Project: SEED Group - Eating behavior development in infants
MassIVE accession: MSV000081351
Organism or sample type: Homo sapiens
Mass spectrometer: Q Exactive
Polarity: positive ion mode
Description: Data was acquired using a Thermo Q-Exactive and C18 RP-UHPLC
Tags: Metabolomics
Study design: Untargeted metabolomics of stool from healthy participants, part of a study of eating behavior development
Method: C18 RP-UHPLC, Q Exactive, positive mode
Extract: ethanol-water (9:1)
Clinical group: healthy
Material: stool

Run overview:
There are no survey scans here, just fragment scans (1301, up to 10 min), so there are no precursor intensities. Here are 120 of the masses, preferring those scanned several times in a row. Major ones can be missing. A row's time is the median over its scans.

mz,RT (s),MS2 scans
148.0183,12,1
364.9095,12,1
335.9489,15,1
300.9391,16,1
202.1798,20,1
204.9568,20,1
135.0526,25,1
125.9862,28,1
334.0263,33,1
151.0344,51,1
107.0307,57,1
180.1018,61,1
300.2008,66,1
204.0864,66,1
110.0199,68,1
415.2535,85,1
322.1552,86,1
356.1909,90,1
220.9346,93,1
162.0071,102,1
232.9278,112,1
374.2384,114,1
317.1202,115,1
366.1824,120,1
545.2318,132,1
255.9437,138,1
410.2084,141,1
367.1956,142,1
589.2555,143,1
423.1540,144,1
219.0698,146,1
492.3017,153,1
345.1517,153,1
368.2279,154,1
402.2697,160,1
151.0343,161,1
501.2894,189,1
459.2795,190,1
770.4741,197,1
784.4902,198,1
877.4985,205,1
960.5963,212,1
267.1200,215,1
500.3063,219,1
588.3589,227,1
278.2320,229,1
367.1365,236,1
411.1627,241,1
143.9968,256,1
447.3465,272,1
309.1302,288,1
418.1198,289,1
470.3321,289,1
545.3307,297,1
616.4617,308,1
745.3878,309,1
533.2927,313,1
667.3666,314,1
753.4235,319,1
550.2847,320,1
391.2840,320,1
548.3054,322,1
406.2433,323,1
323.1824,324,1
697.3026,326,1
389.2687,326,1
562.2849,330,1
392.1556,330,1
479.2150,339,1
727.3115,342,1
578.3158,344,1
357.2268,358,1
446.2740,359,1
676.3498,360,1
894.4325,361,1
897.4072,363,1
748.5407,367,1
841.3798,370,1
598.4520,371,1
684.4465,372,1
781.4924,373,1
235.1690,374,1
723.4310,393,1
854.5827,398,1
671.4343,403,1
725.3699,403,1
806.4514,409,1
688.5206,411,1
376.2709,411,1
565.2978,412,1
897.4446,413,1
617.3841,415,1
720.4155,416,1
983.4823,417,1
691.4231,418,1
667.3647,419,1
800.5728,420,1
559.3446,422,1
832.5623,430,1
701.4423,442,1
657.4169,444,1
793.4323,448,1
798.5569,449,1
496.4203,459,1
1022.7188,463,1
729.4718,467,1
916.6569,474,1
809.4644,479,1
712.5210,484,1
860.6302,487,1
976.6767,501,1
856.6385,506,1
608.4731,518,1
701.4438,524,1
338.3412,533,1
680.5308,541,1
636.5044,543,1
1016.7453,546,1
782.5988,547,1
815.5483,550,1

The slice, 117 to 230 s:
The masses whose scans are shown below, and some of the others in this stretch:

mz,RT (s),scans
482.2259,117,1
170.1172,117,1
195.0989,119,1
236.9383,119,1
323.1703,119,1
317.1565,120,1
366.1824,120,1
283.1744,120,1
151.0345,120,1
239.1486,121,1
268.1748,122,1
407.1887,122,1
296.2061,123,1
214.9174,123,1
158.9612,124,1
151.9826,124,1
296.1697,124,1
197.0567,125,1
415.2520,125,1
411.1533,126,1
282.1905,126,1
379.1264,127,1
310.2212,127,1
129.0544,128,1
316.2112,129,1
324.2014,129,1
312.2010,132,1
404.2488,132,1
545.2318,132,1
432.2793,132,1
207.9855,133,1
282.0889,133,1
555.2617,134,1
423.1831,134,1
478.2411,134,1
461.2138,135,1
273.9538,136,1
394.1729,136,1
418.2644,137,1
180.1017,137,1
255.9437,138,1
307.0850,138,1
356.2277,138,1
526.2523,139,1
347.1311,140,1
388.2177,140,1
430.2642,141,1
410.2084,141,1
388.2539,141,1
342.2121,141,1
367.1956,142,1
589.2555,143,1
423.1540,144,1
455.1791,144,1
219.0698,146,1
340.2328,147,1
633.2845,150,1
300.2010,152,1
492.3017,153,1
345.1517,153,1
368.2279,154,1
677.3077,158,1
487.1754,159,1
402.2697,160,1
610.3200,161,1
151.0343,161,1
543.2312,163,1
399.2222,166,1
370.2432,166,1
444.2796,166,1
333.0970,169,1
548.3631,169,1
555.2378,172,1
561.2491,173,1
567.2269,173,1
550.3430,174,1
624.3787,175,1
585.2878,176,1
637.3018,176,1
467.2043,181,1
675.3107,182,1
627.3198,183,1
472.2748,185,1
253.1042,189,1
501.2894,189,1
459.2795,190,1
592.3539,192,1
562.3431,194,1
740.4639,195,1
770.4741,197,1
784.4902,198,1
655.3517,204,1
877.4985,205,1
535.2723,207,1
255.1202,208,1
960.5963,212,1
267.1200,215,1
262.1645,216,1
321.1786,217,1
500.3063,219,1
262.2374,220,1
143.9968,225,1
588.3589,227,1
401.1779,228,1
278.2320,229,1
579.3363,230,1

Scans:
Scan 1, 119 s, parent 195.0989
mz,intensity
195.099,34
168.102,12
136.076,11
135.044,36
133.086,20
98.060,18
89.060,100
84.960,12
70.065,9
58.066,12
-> Ion formula C9H16NaO3+; adduct and structure open. Another ion of the same compound would help confirm this. Confidence 0.90.
Peaks: m/z 195.099 precursor; m/z 89.060 C4H9O2+

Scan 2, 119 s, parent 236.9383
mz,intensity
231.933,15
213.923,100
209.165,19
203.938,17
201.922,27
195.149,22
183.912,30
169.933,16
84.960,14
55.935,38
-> Reads as inorganic or metal-containing ion. Confidence 0.80.

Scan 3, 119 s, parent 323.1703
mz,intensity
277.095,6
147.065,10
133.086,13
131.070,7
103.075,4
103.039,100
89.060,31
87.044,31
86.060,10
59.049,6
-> Ion formula C14H27O8+; adduct and structure open. Confidence 1.00.
Peaks: m/z 147.065 C6H11O4+; m/z 131.070 C6H11O3+; m/z 103.039 C4H7O3+; m/z 89.060 C4H9O2+; m/z 87.044 C4H7O2+; m/z 59.049 C3H7O+
Ranked candidates for C14H26O8 [M+H]+: 1,4,7,10,13,16,19-heptaoxacyclohenicosan-2-one, O=C1COCCOCCOCCOCCOCCOCCO1: 43%; not listed: 57%

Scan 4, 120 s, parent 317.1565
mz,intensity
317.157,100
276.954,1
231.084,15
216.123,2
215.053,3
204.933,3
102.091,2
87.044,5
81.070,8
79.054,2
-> Ion formula probably C13H26NaO7+. Another ion of the same compound would help confirm this. Confidence 0.52.
Peaks: m/z 317.157 precursor; m/z 231.084 C8H16NaO6+ (loss of C5H10O); m/z 215.053 C7H12NaO6+; m/z 87.044 C4H7O2+; m/z 81.070 C6H9+; m/z 79.054 C6H7+

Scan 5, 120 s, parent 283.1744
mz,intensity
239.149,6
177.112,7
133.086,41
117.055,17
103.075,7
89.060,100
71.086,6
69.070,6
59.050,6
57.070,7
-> C12H26O7, [M+H]+: Hexaethylene glycol or an isomer (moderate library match). OCCOCCOCCOCCOCCOCCO.
Peaks: m/z 239.149 C10H23O6+ (loss of C2H4O); m/z 177.112 C8H17O4+; m/z 89.060 C4H9O2+

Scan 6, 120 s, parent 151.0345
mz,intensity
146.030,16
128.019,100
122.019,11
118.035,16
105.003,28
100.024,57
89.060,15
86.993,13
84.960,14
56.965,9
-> No confident match or formula.

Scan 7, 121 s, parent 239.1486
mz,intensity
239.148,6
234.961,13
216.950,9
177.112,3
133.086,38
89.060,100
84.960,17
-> Likely pentaethylene glycol, OCCOCCOCCOCCOCCO (C10H22O6, [M+H]+). Confidence 0.87.
Peaks: m/z 239.148 precursor; m/z 89.060 C4H9O2+
Ranked candidates for C10H22O6 [M+H]+: pentaethylene glycol, OCCOCCOCCOCCOCCO: 87%; not listed: 13%

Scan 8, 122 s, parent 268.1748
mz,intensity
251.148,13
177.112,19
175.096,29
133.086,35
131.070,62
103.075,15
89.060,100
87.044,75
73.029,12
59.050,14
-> Likely formula C11H22O6 ([M+NH4]+, ion C11H26NO6+). Confidence 0.94.
Peaks: m/z 251.148 C11H23O6+ (loss of NH3); m/z 177.112 C8H17O4+ (loss of C3H9NO2); m/z 175.096 C8H15O4+; m/z 131.070 C6H11O3+; m/z 103.075 C5H11O2+; m/z 89.060 C4H9O2+; m/z 87.044 C4H7O2+; m/z 73.029 C3H5O2+; m/z 59.050 C3H7O+
Ranked candidates for C11H22O6 [M+NH4]+: COCCOCCOCCOCCOCC=O: 22%; methyl 3-[2-[2-(2-methoxyethoxy)ethoxy]ethoxy]propanoate, COCCOCCOCCOCCC(=O)OC: 14%; not listed: 64%

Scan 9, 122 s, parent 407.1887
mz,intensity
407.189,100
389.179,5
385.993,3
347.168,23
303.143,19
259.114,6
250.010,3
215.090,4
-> Ion formula probably C16H32NaO10+. Confidence 0.83.
Peaks: m/z 407.189 precursor; m/z 389.179 C16H30NaO9+ (loss of H2O); m/z 347.168 C14H28NaO8+ (loss of C2H4O2); m/z 303.143 C14H23O7+; m/z 259.114 C10H20NaO6+

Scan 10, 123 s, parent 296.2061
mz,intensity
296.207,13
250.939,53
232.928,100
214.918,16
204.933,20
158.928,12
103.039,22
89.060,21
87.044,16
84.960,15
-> Small ions: 89.060 C4H9O2+, 87.044 C4H7O2+.

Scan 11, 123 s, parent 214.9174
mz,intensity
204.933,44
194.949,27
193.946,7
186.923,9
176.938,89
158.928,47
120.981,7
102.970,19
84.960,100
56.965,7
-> Reads as inorganic or metal-containing ion. Confidence 0.80.

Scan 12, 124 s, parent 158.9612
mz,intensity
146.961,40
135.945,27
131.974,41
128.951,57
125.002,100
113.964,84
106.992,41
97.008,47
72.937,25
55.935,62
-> Reads as inorganic or metal-containing ion. Confidence 0.80.

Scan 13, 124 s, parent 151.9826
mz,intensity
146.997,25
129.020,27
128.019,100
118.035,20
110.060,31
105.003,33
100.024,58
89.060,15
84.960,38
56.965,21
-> Unassigned.

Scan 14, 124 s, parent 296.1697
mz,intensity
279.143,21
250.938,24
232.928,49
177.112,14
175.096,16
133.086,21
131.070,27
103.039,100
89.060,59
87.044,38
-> Tentatively 1,4,7,10,13,16-hexaoxacyclooctadecan-2-one, O=C1COCCOCCOCCOCCOCCO1 (C12H22O7, [M+NH4]+). Confidence 0.63.
Peaks: m/z 279.143 C12H23O7+ (loss of NH3); m/z 177.112 C8H17O4+; m/z 175.096 C8H15O4+; m/z 131.070 C6H11O3+; m/z 103.039 C4H7O3+; m/z 89.060 C4H9O2+; m/z 87.044 C4H7O2+
Ranked candidates for C12H22O7 [M+NH4]+: 1,4,7,10,13,16-hexaoxacyclooctadecan-2-one, O=C1COCCOCCOCCOCCOCCO1: 63%; not listed: 37%

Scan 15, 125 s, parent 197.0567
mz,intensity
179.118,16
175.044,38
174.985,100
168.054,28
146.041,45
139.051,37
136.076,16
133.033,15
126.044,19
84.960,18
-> Ion formula probably C11H10NaO2+. Another ion of the same compound would help confirm this. Much of the strong signal is not assigned to this ion.

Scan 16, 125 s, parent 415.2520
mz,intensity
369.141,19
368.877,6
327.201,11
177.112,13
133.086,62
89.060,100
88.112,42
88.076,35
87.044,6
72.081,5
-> Likely Nonaethylene glycol, OCCOCCOCCOCCOCCOCCOCCOCCOCCO or a close isomer (C18H38O10, [M+H]+). Confidence 0.74.
Peaks: m/z 327.201 C14H31O8+ (loss of C4H8O2); m/z 177.112 C8H17O4+; m/z 89.060 C4H9O2+; m/z 87.044 C4H7O2+
Ranked candidates for C18H38O10 [M+H]+: Nonaethylene glycol, OCCOCCOCCOCCOCCOCCOCCOCCOCCO: 40%; not listed: 60%

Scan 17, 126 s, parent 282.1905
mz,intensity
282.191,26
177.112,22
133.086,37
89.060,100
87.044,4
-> Likely 18-Crown-6, C1COCCOCCOCCOCCOCCO1 (C12H24O6, [M+NH4]+). Confidence 0.79.
Peaks: m/z 282.191 precursor; m/z 177.112 C8H17O4+; m/z 89.060 C4H9O2+
Ranked candidates for C12H24O6 [M+NH4]+: 18-Crown-6, C1COCCOCCOCCOCCOCCO1: 79%; not listed: 21%

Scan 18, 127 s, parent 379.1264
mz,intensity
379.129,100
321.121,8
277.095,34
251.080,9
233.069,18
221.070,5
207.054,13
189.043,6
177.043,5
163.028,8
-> Reads as metal adduct ion. Confidence 0.53.

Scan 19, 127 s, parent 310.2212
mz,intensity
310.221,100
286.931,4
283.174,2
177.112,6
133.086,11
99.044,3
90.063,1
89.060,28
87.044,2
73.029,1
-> Ion formula probably C14H32NO6+. A better scan would help confirm this. Confidence 0.57.
Peaks: m/z 310.221 precursor; m/z 177.112 C8H17O4+; m/z 99.044 C5H7O2+; m/z 89.060 C4H9O2+; m/z 87.044 C4H7O2+; m/z 73.029 C3H5O2+

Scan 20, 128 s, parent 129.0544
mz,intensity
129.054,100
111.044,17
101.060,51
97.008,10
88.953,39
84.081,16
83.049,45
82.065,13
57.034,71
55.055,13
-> Neutral losses: H2O to 111.044, CO to 101.060, CH2O2 to 83.049, C2H2O3 to 55.055. Small ions: 111.044 C6H7O2+, 101.060 C5H9O2+, 83.049 C5H7O+, 57.034 C3H5O+, 55.055 C4H7+.

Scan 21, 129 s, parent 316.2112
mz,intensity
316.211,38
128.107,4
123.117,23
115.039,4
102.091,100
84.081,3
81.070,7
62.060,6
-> Likely formula C16H29NO5 ([M+H]+, ion C16H30NO5+). Confidence 0.91.
Peaks: m/z 316.211 precursor; m/z 123.117 C9H15+; m/z 102.091 C5H12NO+; m/z 81.070 C6H9+; m/z 62.060 C2H8NO+
Ranked candidates for C16H29NO5 [M+H]+: COC(=O)CCC(=O)OCCN1C(C)(C)CC(O)CC1(C)C: 11%; CC1(C)CC(OC(=O)CCCC(=O)O)CC(C)(C)N1CCO (in silico): 3%; COC(=O)CCC(=O)OC1CC(C)(C)N(CCO)C(C)(C)C1 (in silico): 3%; not listed: 83%

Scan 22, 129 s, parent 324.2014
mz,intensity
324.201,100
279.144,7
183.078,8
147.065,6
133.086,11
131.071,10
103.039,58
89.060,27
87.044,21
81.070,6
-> Tentatively Hexaethylene glycol, OCCOCCOCCOCCOCCOCCO (C12H26O7, [M+CH3CN+H]+). Another ion of the same compound would help confirm this. Confidence 0.54.
Peaks: m/z 324.201 precursor; m/z 279.144 C12H23O7+ (loss of C2H7N); m/z 147.065 C6H11O4+; m/z 131.071 C6H11O3+; m/z 103.039 C4H7O3+; m/z 89.060 C4H9O2+; m/z 87.044 C4H7O2+; m/z 81.070 C6H9+

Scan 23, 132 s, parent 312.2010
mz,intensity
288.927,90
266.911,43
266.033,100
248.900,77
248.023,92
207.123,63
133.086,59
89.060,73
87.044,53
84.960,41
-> Ion formula probably C13H30NO7+. Much of the strong signal is not assigned to this ion.

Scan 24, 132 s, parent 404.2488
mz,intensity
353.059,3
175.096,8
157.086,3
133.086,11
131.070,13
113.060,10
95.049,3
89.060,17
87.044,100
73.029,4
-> Ion formula C16H38NO10+; adduct and structure open. Another ion of the same compound would help confirm this. Confidence 0.92.
Peaks: m/z 175.096 C8H15O4+; m/z 131.070 C6H11O3+; m/z 113.060 C6H9O2+; m/z 89.060 C4H9O2+; m/z 87.044 C4H7O2+; m/z 73.029 C3H5O2+

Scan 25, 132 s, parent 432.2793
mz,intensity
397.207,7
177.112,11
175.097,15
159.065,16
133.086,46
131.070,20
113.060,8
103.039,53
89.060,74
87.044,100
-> Likely Nonaethylene glycol, OCCOCCOCCOCCOCCOCCOCCOCCOCCO (C18H38O10, [M+NH4]+). Confidence 0.74.
Peaks: m/z 177.112 C8H17O4+; m/z 175.097 C8H15O4+; m/z 159.065 C7H11O4+; m/z 131.070 C6H11O3+; m/z 113.060 C6H9O2+; m/z 103.039 C4H7O3+; m/z 89.060 C4H9O2+; m/z 87.044 C4H7O2+
Ranked candidates for C18H38O10 [M+NH4]+: Nonaethylene glycol, OCCOCCOCCOCCOCCOCCOCCOCCOCCO: 74%; not listed: 26%

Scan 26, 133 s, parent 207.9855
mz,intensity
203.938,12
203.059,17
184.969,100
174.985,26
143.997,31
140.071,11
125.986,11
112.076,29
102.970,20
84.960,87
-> Probably not a sample metabolite as such: calcium adduct ion, CaC6H6N3OS+. Confidence 0.63.

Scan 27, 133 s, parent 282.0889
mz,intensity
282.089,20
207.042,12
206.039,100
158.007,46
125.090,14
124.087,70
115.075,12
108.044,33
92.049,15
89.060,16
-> Small ions: 124.087 C6H10N3+, 115.075 C6H11O2+, 108.044 C6H6NO+, 92.049 C6H6N+, 89.060 C4H9O2+.

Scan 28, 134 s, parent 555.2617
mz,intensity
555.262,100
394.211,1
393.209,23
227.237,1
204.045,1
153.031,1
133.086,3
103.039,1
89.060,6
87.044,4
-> Likely formula C22H44O14 ([M+Na]+, ion C22H44NaO14+). Confidence 0.74.
Peaks: m/z 555.262 precursor; m/z 393.209 C16H34NaO9+; m/z 89.060 C4H9O2+; m/z 87.044 C4H7O2+
Ranked candidates for C22H44O14 [M+Na]+: OCCOCCOCCOCCOCCOCCOCCOCCOC1OC(CO)C(O)C(O)C1O (in silico): 18%; not listed: 82%

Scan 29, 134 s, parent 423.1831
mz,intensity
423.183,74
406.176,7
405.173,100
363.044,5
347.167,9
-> Ion formula probably C16H32NaO11+. Confidence 0.51.
Peaks: m/z 423.183 precursor; m/z 405.173 C16H30NaO10+ (loss of H2O); m/z 347.167 C14H28NaO8+ (loss of C2H4O3)

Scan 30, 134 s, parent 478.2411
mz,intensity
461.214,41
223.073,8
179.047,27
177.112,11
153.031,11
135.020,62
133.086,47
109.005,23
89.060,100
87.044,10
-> Formula candidates: C23H37NNaO8+ 0.65. The first would be C23H37NO8 as [M+Na]+. Assuming C23H37NNaO8+: fragment formulas: 461.214 C23H34NaO8+, 177.112 C8H17O4+, 153.031 C9H6NaO+, 89.060 C4H9O2+, 87.044 C4H7O2+. Neutral losses: NH3 to 461.214.

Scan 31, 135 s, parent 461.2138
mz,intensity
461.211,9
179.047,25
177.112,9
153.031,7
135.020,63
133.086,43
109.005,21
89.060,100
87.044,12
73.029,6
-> Formula candidates: C23H34NaO8+ 0.25. Small ions: 89.060 C4H9O2+, 87.044 C4H7O2+, 73.029 C3H5O2+.

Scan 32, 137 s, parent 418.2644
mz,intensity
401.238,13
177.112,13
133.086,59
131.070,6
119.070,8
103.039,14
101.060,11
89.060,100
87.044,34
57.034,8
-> Likely formula C17H36O10 ([M+NH4]+, ion C17H40NO10+). Confidence 0.99.
Peaks: m/z 401.238 C17H37O10+ (loss of NH3); m/z 177.112 C8H17O4+; m/z 131.070 C6H11O3+; m/z 119.070 C5H11O3+; m/z 103.039 C4H7O3+; m/z 101.060 C5H9O2+; m/z 89.060 C4H9O2+; m/z 87.044 C4H7O2+; m/z 57.034 C3H5O+

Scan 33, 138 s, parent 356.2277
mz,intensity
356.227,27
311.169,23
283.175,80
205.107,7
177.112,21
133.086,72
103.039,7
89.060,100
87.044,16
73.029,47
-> Ion formula C15H34NO8+; adduct and structure open. Another ion of the same compound would help confirm this. Confidence 0.90.
Peaks: m/z 356.227 precursor; m/z 311.169 C13H27O8+ (loss of C2H7N); m/z 283.175 C12H27O7+ (loss of C3H7NO); m/z 177.112 C8H17O4+; m/z 103.039 C4H7O3+; m/z 89.060 C4H9O2+; m/z 87.044 C4H7O2+; m/z 73.029 C3H5O2+

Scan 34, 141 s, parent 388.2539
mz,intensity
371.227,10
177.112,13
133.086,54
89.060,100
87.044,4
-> C16H34O9, seen as [M+NH4]+; assigned to Octaethylene glycol, OCCOCCOCCOCCOCCOCCOCCOCCO. Confidence 0.91.
Peaks: m/z 371.227 C16H35O9+ (loss of NH3); m/z 177.112 C8H17O4+; m/z 89.060 C4H9O2+; m/z 87.044 C4H7O2+
Ranked candidates for C16H34O9 [M+NH4]+: Octaethylene glycol, OCCOCCOCCOCCOCCOCCOCCOCCO: 91%; not listed: 9%

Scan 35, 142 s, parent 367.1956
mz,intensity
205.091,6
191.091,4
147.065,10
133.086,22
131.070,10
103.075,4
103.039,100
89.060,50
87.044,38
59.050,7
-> Likely formula C16H30O9 ([M+H]+, ion C16H31O9+). Confidence 0.93.
Peaks: m/z 191.091 C8H15O5+; m/z 147.065 C6H11O4+; m/z 131.070 C6H11O3+; m/z 103.075 C5H11O2+; m/z 103.039 C4H7O3+; m/z 89.060 C4H9O2+; m/z 87.044 C4H7O2+; m/z 59.050 C3H7O+
Ranked candidates for C16H30O9 [M+H]+: O=C1COCCOCCOCCOCCOCCOCCOCCO1 (in silico): 17%; not listed: 83%

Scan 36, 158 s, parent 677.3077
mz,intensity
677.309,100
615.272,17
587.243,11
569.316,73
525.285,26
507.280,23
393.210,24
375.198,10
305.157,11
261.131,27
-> Not annotated.

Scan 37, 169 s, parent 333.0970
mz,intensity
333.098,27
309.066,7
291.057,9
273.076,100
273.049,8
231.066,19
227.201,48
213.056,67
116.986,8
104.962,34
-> Ion formula probably C17H17O7+.

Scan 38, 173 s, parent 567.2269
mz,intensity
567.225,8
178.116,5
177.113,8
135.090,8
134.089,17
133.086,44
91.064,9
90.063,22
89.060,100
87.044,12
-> Formula candidates: C24H39O15+ 0.40. Small ions: 89.060 C4H9O2+, 87.044 C4H7O2+.

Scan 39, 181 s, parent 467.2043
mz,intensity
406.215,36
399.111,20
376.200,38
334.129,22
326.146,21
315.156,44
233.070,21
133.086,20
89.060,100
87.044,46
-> Small ions: 89.060 C4H9O2+, 87.044 C4H7O2+.

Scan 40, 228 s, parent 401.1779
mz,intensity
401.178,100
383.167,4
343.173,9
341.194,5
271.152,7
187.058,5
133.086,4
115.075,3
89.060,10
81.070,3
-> Neutral losses: H2O to 383.167. Small ions: 115.075 C6H11O2+, 89.060 C4H9O2+, 81.070 C6H9+.

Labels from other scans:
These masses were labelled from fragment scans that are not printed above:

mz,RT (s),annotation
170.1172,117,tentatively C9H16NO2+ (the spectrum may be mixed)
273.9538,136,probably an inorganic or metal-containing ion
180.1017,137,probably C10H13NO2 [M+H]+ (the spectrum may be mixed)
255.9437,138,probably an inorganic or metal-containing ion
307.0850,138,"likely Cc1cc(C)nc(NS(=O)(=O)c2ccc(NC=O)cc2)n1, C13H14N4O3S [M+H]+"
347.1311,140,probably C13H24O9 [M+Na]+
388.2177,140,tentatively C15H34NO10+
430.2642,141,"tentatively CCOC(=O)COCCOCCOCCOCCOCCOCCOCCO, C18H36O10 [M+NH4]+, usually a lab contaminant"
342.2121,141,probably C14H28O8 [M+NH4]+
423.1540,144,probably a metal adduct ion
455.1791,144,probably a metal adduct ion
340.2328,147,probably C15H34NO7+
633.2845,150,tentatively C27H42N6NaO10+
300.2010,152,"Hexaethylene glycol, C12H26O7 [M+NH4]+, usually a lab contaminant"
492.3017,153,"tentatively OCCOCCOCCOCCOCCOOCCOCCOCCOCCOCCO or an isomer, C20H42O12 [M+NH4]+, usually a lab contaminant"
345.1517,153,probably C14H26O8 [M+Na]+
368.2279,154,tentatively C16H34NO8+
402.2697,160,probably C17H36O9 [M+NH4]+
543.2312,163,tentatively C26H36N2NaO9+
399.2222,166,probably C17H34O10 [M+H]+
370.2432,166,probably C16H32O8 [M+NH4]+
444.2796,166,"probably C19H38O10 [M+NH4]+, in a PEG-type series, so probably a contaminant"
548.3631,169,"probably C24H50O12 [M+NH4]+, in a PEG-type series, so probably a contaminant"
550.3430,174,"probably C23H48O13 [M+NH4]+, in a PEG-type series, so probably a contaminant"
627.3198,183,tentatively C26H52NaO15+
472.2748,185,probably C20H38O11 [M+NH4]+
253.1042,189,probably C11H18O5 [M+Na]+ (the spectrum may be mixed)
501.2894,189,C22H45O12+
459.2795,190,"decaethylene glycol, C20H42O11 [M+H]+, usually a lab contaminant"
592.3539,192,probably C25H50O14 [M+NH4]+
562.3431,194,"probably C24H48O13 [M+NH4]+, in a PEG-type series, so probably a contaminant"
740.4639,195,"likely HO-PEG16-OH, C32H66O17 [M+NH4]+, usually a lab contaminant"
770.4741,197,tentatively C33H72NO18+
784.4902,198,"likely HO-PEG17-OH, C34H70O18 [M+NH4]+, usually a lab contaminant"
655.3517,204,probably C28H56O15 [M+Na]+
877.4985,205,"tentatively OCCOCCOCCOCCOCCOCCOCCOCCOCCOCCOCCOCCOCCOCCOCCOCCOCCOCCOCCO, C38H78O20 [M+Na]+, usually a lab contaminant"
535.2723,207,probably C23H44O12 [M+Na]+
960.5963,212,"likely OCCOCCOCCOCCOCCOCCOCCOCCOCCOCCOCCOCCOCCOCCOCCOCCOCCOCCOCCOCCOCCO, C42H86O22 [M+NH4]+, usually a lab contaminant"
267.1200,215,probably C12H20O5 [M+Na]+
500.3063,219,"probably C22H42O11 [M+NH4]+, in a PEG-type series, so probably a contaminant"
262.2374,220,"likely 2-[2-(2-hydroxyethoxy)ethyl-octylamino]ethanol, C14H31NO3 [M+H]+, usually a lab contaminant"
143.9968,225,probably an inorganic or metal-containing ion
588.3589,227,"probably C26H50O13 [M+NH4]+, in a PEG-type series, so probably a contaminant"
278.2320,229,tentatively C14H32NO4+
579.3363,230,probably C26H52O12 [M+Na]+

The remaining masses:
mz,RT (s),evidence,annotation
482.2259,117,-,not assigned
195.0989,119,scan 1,probably C9H16NaO3+
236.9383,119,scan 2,probably an inorganic or metal-containing ion
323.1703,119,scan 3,C14H27O8+
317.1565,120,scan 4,tentatively C13H26NaO7+
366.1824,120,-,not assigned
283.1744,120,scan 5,"tentatively Hexaethylene glycol or an isomer, C12H26O7 [M+H]+, usually a lab contaminant"
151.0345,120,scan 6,not assigned
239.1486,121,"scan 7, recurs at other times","likely pentaethylene glycol, C10H22O6 [M+H]+, usually a lab contaminant (perhaps background, or a peak's tail)"
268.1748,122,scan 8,"probably C11H22O6 [M+NH4]+, in a PEG-type series, so probably a contaminant"
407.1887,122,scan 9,tentatively C16H32NaO10+
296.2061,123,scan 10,not assigned
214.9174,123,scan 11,probably an inorganic or metal-containing ion
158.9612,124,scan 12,probably an inorganic or metal-containing ion
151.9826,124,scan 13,not assigned
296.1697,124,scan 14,"tentatively 1,4,7,10,13,16-hexaoxacyclooctadecan-2-one, C12H22O7 [M+NH4]+, usually a lab contaminant"
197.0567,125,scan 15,tentatively C11H10NaO2+ (the spectrum may be mixed)
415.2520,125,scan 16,"likely Nonaethylene glycol or an isomer, C18H38O10 [M+H]+, usually a lab contaminant"
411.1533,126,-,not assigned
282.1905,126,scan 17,"likely 18-Crown-6, C12H24O6 [M+NH4]+, usually a lab contaminant"
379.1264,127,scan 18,probably a metal adduct ion
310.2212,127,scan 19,tentatively C14H32NO6+
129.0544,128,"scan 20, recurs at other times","not assigned (perhaps background, or a peak's tail)"
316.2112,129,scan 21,probably C16H29NO5 [M+H]+
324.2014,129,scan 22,"tentatively Hexaethylene glycol, C12H26O7 [M+CH3CN+H]+, usually a lab contaminant"
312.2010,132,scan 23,"tentatively C13H30NO7+ (the spectrum may be mixed), in a PEG-type series, so probably a contaminant"
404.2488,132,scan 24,"probably C16H38NO10+, in a PEG-type series, so probably a contaminant"
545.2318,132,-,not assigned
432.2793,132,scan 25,"likely Nonaethylene glycol, C18H38O10 [M+NH4]+, usually a lab contaminant"
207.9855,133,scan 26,probably a calcium adduct ion
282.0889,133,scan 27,not assigned
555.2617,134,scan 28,probably C22H44O14 [M+Na]+
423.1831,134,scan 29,tentatively C16H32NaO11+
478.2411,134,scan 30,not assigned
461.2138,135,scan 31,not assigned
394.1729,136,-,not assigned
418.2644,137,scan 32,"probably C17H36O10 [M+NH4]+, in a PEG-type series, so probably a contaminant"
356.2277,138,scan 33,"probably C15H34NO8+, in a PEG-type series, so probably a contaminant"
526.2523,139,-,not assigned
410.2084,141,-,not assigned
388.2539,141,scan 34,"Octaethylene glycol, C16H34O9 [M+NH4]+, usually a lab contaminant"
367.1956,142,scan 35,probably C16H30O9 [M+H]+
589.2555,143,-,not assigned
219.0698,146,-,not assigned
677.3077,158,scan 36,not assigned
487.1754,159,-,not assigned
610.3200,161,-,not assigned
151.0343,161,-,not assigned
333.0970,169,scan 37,tentatively C17H17O7+
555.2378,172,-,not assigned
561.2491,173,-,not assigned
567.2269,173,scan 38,not assigned
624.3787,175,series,"probably a PEG-type polymer or detergent, in a series with steps of C2H4O"
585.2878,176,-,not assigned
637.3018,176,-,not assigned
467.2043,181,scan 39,not assigned
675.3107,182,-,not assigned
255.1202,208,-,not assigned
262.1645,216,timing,probably [M+NH4]+ of the molecule that gives 267.1200 (C12H20O5)
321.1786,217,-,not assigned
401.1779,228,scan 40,not assigned

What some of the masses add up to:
- At 215 s, 2 masses probably come from one molecule, C12H20O5: 267.1200 [M+Na]+ and 262.1645 [M+NH4]+.